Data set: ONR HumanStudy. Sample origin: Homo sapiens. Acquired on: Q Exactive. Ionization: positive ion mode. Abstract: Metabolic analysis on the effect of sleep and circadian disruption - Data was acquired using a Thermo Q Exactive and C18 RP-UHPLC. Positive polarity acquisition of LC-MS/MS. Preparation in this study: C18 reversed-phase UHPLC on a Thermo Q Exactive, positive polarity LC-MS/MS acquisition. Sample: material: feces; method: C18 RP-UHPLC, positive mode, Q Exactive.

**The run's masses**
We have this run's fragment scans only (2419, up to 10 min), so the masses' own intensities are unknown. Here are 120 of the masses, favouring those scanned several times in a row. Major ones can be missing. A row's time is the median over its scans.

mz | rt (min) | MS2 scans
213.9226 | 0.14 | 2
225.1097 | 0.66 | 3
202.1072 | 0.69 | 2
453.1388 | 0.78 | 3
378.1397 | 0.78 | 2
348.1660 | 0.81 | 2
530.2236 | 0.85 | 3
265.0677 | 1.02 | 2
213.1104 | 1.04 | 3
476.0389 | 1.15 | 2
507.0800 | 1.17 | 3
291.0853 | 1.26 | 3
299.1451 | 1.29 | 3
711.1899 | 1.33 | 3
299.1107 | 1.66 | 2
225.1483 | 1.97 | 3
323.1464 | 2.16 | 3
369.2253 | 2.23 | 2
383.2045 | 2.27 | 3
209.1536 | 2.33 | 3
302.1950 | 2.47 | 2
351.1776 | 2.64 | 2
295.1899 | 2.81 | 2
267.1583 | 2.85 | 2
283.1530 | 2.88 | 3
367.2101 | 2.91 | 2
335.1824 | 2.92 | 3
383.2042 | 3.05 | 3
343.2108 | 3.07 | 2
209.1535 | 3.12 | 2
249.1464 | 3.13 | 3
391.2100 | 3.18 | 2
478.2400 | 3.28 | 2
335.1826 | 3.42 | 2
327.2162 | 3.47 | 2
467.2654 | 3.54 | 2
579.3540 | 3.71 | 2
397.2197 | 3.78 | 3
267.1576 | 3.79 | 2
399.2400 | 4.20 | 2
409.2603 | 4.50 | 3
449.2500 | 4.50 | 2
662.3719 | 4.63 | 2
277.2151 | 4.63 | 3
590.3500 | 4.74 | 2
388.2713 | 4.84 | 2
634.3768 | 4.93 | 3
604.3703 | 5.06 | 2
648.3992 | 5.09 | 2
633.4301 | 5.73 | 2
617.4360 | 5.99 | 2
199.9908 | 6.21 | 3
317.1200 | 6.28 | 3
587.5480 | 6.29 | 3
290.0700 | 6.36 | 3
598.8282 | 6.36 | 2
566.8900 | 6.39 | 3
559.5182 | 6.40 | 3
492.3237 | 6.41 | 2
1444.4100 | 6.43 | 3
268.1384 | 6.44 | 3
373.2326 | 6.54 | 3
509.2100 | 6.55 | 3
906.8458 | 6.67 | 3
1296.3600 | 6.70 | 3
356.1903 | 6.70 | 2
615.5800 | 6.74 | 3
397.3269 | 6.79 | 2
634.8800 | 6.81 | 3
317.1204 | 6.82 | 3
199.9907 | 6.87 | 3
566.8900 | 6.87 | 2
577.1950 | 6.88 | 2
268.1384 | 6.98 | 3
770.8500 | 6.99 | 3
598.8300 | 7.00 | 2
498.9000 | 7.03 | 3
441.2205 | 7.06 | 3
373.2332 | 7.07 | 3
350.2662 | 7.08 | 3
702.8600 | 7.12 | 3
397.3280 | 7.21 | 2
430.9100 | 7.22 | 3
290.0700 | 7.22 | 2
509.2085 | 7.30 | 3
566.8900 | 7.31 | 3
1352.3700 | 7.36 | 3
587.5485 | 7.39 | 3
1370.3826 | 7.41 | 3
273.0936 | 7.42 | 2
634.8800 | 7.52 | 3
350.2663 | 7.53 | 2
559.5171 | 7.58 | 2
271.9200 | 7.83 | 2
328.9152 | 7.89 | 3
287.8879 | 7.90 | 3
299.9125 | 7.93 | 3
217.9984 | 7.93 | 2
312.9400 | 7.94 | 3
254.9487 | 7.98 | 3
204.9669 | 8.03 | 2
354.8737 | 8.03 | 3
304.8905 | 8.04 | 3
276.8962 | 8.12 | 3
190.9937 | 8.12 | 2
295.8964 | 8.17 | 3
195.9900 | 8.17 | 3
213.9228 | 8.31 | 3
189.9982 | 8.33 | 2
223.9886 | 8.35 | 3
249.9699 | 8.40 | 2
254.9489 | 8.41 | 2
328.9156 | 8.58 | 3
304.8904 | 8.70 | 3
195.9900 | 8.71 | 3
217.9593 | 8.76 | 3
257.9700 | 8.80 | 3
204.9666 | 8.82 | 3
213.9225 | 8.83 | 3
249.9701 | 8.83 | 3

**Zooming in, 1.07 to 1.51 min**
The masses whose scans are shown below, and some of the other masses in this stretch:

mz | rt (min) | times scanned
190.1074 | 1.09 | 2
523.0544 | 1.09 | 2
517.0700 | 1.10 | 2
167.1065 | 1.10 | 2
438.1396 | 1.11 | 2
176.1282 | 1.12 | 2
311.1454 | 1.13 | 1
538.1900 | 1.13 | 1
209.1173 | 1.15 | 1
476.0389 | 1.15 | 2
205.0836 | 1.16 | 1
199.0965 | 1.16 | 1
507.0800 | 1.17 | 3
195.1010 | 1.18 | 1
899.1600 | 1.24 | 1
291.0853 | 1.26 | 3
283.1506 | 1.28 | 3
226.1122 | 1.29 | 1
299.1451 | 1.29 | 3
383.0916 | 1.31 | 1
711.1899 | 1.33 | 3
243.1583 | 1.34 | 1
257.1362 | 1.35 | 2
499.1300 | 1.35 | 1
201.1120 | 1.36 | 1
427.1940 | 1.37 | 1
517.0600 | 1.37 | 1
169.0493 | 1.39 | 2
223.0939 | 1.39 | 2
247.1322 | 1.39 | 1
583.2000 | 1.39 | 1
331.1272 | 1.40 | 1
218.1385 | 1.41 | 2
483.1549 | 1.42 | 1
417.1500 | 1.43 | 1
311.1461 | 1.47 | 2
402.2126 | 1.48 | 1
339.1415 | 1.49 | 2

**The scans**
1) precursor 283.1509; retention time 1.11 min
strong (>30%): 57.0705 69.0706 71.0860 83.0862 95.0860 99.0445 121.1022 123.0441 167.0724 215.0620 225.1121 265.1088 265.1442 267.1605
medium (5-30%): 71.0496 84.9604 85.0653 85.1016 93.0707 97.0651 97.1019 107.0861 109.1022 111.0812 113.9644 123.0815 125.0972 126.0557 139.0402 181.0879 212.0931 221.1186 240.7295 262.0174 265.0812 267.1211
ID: Low-mass fragments fit 111.0812 C7H11O+, 109.1022 C8H13+, 107.0861 C8H11+, 99.0445 C5H7O2+, 97.1019 C7H13+, 95.0860 C7H11+, 93.0707 C7H9+, 85.1016 C6H13+, 85.0653 C5H9O+, 83.0862 C6H11+, 71.0860 C5H11+, 69.0706 C5H9+, 57.0705 C4H9+.

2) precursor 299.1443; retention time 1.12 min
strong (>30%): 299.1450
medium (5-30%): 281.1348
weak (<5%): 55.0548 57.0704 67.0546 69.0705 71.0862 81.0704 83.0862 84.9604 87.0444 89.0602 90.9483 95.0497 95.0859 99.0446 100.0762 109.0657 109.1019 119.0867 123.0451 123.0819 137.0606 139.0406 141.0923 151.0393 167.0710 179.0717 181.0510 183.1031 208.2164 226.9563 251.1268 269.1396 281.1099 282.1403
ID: Precursor loses H2O to 281.1348. Low-mass fragments fit 137.0606 C8H9O2+, 123.0451 C7H7O2+, 109.1019 C8H13+, 109.0657 C7H9O+, 100.0762 C5H10NO+, 99.0446 C5H7O2+, 95.0859 C7H11+, 95.0497 C6H7O+, 89.0602 C4H9O2+, 87.0444 C4H7O2+, 83.0862 C6H11+, 81.0704 C6H9+, 71.0862 C5H11+, 69.0705 C5H9+, 67.0546 C5H7+, 57.0704 C4H9+, 55.0548 C4H7+.

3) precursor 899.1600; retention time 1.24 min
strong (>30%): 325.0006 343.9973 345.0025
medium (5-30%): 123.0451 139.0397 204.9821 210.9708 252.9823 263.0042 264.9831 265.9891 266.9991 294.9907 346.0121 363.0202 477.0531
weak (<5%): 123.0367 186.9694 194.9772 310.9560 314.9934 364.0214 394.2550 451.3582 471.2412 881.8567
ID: Low-mass fragments fit 139.0397 C7H7O3+, 123.0451 C7H7O2+.

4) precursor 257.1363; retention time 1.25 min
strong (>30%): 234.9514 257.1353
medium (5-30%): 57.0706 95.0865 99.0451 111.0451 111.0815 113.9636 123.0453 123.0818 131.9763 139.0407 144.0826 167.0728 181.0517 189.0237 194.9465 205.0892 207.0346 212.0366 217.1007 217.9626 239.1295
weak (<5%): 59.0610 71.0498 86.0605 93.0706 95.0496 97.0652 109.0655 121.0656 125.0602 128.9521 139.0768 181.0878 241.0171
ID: Low-mass fragments fit 95.0865 C7H11+, 93.0706 C7H9+, 86.0605 C4H8NO+, 71.0498 C4H7O+, 59.0610 C2H7N2+, 57.0706 C4H9+.

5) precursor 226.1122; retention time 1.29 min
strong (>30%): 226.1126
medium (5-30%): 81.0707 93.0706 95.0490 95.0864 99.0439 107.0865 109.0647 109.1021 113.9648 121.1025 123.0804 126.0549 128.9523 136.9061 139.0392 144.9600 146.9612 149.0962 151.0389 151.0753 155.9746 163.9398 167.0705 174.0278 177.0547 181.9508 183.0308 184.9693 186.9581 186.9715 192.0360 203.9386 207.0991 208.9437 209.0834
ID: Low-mass fragments fit 109.1021 C8H13+, 107.0865 C8H11+, 95.0864 C7H11+, 93.0706 C7H9+, 81.0707 C6H9+.

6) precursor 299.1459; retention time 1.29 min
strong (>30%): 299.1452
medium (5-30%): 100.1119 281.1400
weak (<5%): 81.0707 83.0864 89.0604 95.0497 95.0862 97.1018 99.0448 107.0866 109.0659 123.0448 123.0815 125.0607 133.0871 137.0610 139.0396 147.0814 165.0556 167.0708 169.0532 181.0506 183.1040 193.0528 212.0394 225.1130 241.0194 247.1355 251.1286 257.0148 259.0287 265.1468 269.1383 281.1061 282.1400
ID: Best ion formula, uncertain: C13H24NaO6+. A better scan would help confirm this.

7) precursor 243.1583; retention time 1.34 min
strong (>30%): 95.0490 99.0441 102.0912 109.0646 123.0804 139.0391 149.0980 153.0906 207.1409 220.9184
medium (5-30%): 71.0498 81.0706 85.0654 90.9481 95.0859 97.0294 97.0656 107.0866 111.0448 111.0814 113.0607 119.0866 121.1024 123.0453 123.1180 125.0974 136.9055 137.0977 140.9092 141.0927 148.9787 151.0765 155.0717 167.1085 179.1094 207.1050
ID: Low-mass fragments fit 113.0607 C6H9O2+, 111.0814 C7H11O+, 111.0448 C6H7O2+, 107.0866 C8H11+, 97.0656 C6H9O+, 97.0294 C5H5O2+, 95.0859 C7H11+, 85.0654 C5H9O+, 81.0706 C6H9+, 71.0498 C4H7O+.

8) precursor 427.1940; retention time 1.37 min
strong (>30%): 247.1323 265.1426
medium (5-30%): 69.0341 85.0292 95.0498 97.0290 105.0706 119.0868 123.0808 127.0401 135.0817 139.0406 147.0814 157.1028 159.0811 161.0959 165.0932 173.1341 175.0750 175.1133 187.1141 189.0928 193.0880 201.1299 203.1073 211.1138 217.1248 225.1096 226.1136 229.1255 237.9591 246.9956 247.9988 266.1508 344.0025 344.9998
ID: Best ion formula, uncertain: C21H31O9+. This ion alone may not settle the call.
Annotated peaks: 266.1508 C15H22O4+• | 265.1426 C15H21O4+ (loss of C6H10O5) | 247.1323 C15H19O3+ (loss of C6H12O6) | 203.1073 C13H15O2+ | 175.0750 C11H11O2+ | 161.0959 C11H13O+ | 159.0811 C11H11O+ | 147.0814 C10H11O+ | 127.0401 C6H7O3+ | 105.0706 C8H9+ | 97.0290 C5H5O2+ | 95.0498 C6H7O+ | 85.0292 C4H5O2+ | 69.0341 C4H5O+

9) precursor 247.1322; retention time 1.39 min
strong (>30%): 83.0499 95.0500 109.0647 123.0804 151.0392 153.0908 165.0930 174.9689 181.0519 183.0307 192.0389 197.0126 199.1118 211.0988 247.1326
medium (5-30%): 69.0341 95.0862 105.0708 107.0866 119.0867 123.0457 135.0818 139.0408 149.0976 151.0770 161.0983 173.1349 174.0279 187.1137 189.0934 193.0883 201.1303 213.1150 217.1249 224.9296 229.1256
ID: The ion is C15H19O3+. A better scan would help confirm this.

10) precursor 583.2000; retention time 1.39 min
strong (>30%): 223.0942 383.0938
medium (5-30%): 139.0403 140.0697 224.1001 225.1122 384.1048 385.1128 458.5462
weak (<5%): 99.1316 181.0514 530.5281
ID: C25H36NaO14+; most likely C25H36O14 as [M+Na]+. No structure assigned.
Annotated peaks: 383.0938 C15H20NaO10+ | 225.1122 C12H17O4+ | 223.0942 C10H16NaO4+

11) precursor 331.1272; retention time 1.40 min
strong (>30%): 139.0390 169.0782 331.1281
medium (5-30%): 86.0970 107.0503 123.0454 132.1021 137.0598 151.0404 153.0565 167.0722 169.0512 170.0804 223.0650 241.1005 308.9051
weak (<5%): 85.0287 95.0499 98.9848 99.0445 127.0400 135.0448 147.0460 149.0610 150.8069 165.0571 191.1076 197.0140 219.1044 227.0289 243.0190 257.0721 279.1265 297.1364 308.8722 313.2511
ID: Low-mass fragments fit 107.0503 C7H7O+, 99.0445 C5H7O2+, 95.0499 C6H7O+, 86.0970 C5H12N+, 85.0287 C4H5O2+.

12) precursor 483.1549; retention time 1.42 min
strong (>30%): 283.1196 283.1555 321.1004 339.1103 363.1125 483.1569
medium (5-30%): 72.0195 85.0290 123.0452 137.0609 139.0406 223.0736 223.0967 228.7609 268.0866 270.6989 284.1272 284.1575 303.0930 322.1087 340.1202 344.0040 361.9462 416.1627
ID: Precursor loses C6H10O5 to 321.1004, C6H12O6 to 303.0930. Low-mass fragments fit 123.0452 C7H7O2+, 85.0290 C4H5O2+.

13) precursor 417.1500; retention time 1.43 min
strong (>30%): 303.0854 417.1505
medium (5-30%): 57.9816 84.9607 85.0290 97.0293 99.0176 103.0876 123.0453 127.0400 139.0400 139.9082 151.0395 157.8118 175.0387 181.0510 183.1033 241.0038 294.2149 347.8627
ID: Low-mass fragments fit 103.0876 C4H11N2O+, 97.0293 C5H5O2+, 85.0290 C4H5O2+.

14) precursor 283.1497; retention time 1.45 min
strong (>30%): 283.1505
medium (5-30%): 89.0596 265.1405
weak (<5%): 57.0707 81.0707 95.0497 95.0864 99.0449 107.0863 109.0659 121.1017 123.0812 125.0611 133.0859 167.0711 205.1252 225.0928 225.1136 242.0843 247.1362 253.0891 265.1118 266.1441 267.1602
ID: Best ion formula, uncertain: C13H24NaO5+.
Annotated peaks: 283.1505 C13H24NaO5+ precursor | 265.1405 C13H22NaO4+ (loss of H2O) | 133.0859 C6H13O3+ (loss of C7H11NaO2) | 109.0659 C7H9O+ | 107.0863 C8H11+ | 99.0449 C5H7O2+ (loss of C8H17NaO3) | 95.0864 C7H11+ (loss of C6H13NaO5) | 95.0497 C6H7O+ | 89.0596 C4H9O2+ (loss of C9H15NaO3) | 81.0707 C6H9+ | 57.0707 C4H9+

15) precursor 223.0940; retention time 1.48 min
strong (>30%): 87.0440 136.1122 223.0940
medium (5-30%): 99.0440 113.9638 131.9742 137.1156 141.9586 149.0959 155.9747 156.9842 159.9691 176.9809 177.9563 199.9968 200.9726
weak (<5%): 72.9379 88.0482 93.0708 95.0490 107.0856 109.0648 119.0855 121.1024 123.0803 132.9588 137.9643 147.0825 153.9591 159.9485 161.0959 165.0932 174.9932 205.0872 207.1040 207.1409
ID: C10H16NaO4+; most likely C10H16O4 as [M+Na]+. No structure assigned.

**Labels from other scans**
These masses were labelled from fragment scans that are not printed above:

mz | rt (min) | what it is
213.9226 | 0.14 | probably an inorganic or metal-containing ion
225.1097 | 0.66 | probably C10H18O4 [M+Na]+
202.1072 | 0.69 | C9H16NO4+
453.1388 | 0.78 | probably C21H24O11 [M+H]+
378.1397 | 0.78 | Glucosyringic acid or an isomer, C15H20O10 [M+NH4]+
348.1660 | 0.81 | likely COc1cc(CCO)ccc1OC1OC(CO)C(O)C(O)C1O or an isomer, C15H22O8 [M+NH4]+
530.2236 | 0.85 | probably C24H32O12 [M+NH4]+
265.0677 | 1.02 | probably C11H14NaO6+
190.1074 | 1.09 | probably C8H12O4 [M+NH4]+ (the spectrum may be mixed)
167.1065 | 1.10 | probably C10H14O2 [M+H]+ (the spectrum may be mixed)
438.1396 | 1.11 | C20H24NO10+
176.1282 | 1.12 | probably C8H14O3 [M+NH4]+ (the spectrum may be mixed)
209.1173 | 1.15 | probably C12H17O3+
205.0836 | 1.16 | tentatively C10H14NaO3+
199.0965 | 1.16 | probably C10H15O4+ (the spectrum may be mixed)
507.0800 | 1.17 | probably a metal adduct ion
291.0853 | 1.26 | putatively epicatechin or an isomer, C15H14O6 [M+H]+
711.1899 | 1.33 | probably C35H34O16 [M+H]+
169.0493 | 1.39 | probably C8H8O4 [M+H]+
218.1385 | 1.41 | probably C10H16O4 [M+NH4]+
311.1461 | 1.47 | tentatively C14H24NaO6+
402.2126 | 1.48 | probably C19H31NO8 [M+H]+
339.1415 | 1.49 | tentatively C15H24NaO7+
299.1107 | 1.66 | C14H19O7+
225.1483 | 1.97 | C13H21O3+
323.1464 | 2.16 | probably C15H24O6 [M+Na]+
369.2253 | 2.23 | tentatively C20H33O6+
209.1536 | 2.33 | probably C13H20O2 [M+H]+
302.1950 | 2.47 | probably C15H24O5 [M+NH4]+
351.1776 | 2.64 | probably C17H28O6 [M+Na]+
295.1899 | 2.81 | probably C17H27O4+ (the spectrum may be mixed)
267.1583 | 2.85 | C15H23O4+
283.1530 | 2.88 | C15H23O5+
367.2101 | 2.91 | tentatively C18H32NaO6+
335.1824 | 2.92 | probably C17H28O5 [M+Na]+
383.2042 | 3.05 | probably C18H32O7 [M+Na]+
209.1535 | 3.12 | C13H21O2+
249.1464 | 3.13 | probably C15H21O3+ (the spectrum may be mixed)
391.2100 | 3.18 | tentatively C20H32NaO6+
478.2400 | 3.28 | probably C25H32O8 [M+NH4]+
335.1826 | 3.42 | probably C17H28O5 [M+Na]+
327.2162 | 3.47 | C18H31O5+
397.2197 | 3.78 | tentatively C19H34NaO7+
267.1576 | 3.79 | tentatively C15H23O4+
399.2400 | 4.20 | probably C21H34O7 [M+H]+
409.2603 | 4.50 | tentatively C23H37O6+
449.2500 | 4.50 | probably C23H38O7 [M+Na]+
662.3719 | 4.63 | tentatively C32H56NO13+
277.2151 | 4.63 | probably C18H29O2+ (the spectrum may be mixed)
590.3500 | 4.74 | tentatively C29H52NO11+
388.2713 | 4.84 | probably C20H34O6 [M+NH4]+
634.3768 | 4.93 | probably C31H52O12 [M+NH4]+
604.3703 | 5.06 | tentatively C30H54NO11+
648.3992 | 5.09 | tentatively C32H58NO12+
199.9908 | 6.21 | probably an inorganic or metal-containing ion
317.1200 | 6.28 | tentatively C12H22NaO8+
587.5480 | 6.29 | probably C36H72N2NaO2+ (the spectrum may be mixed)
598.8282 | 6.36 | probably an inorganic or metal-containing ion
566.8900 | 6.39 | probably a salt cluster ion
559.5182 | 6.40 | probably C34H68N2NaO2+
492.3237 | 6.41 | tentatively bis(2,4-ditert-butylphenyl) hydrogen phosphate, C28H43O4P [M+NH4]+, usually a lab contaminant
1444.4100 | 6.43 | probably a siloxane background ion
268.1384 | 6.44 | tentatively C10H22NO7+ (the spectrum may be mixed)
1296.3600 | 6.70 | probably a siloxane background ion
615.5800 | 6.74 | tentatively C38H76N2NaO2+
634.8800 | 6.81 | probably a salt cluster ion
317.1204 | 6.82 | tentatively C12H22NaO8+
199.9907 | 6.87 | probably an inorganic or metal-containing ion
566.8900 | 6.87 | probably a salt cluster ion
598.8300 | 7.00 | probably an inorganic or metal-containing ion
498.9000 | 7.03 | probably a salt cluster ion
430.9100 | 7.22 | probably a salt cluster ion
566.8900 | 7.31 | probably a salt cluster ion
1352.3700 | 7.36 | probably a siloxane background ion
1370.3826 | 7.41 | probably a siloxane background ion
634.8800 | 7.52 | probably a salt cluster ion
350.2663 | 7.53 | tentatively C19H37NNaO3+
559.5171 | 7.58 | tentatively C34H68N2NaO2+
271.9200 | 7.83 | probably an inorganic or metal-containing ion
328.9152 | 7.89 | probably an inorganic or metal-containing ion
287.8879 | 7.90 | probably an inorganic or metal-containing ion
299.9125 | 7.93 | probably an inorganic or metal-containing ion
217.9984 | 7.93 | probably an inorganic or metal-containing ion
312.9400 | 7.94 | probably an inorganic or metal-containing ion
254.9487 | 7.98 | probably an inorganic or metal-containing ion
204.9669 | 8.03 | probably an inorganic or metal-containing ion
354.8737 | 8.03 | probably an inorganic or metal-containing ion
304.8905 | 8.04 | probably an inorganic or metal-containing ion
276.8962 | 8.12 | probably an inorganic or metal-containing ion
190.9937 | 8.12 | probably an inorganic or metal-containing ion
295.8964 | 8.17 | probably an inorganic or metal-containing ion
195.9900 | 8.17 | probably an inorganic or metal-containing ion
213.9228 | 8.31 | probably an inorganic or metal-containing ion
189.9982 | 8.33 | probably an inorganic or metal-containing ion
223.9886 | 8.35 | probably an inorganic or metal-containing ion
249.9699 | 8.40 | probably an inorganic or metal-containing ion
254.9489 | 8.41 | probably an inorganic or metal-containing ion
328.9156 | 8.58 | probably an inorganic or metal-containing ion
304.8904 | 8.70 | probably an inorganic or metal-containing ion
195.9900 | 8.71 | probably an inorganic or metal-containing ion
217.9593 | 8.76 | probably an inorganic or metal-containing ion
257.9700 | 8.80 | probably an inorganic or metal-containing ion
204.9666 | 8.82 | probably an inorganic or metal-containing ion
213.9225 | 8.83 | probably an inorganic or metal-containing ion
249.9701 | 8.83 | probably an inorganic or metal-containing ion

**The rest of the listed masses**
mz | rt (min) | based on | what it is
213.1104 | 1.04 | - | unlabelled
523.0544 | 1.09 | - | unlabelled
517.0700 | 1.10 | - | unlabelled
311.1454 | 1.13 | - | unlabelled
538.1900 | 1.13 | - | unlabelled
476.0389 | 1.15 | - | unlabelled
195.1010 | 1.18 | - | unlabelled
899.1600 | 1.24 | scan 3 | unlabelled
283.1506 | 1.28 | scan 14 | tentatively C13H24NaO5+
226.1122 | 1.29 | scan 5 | unlabelled
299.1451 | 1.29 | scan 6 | tentatively C13H24NaO6+
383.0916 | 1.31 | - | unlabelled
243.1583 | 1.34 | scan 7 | unlabelled
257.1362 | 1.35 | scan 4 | unlabelled
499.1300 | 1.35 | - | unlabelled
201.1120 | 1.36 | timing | probably [M+H]+ of the molecule that gives 218.1385 (C10H16O4)
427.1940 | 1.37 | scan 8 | tentatively C21H31O9+
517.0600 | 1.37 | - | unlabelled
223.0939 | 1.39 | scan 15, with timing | probably [M+Na]+ of the molecule that gives 218.1385 (C10H16O4)
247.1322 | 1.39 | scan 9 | probably C15H19O3+
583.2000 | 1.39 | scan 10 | probably C25H36O14 [M+Na]+
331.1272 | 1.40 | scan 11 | unlabelled
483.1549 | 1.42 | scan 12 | unlabelled
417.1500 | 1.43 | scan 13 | unlabelled
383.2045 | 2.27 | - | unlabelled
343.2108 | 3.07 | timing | probably [M+H-H2O]+ of the molecule that gives 383.2042 (C18H32O7)
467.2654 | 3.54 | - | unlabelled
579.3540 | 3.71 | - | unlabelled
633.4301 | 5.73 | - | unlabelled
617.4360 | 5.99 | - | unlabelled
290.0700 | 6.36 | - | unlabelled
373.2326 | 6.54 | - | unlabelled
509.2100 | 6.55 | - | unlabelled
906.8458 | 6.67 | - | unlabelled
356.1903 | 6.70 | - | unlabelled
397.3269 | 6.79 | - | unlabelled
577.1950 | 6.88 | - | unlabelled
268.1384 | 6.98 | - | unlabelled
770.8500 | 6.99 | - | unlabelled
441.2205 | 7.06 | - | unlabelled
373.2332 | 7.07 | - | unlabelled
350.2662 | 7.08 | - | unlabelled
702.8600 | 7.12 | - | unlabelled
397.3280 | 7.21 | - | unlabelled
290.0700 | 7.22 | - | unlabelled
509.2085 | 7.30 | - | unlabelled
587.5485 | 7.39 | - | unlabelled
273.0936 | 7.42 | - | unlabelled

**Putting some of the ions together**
- At 1.41 min, 3 masses probably come from one molecule, C10H16O4: 218.1385 [M+NH4]+, 201.1120 [M+H]+ and 223.0939 [M+Na]+.
- At 3.05 min, 2 masses probably come from one molecule, C18H32O7: 383.2042 [M+Na]+ and 343.2108 [M+H-H2O]+.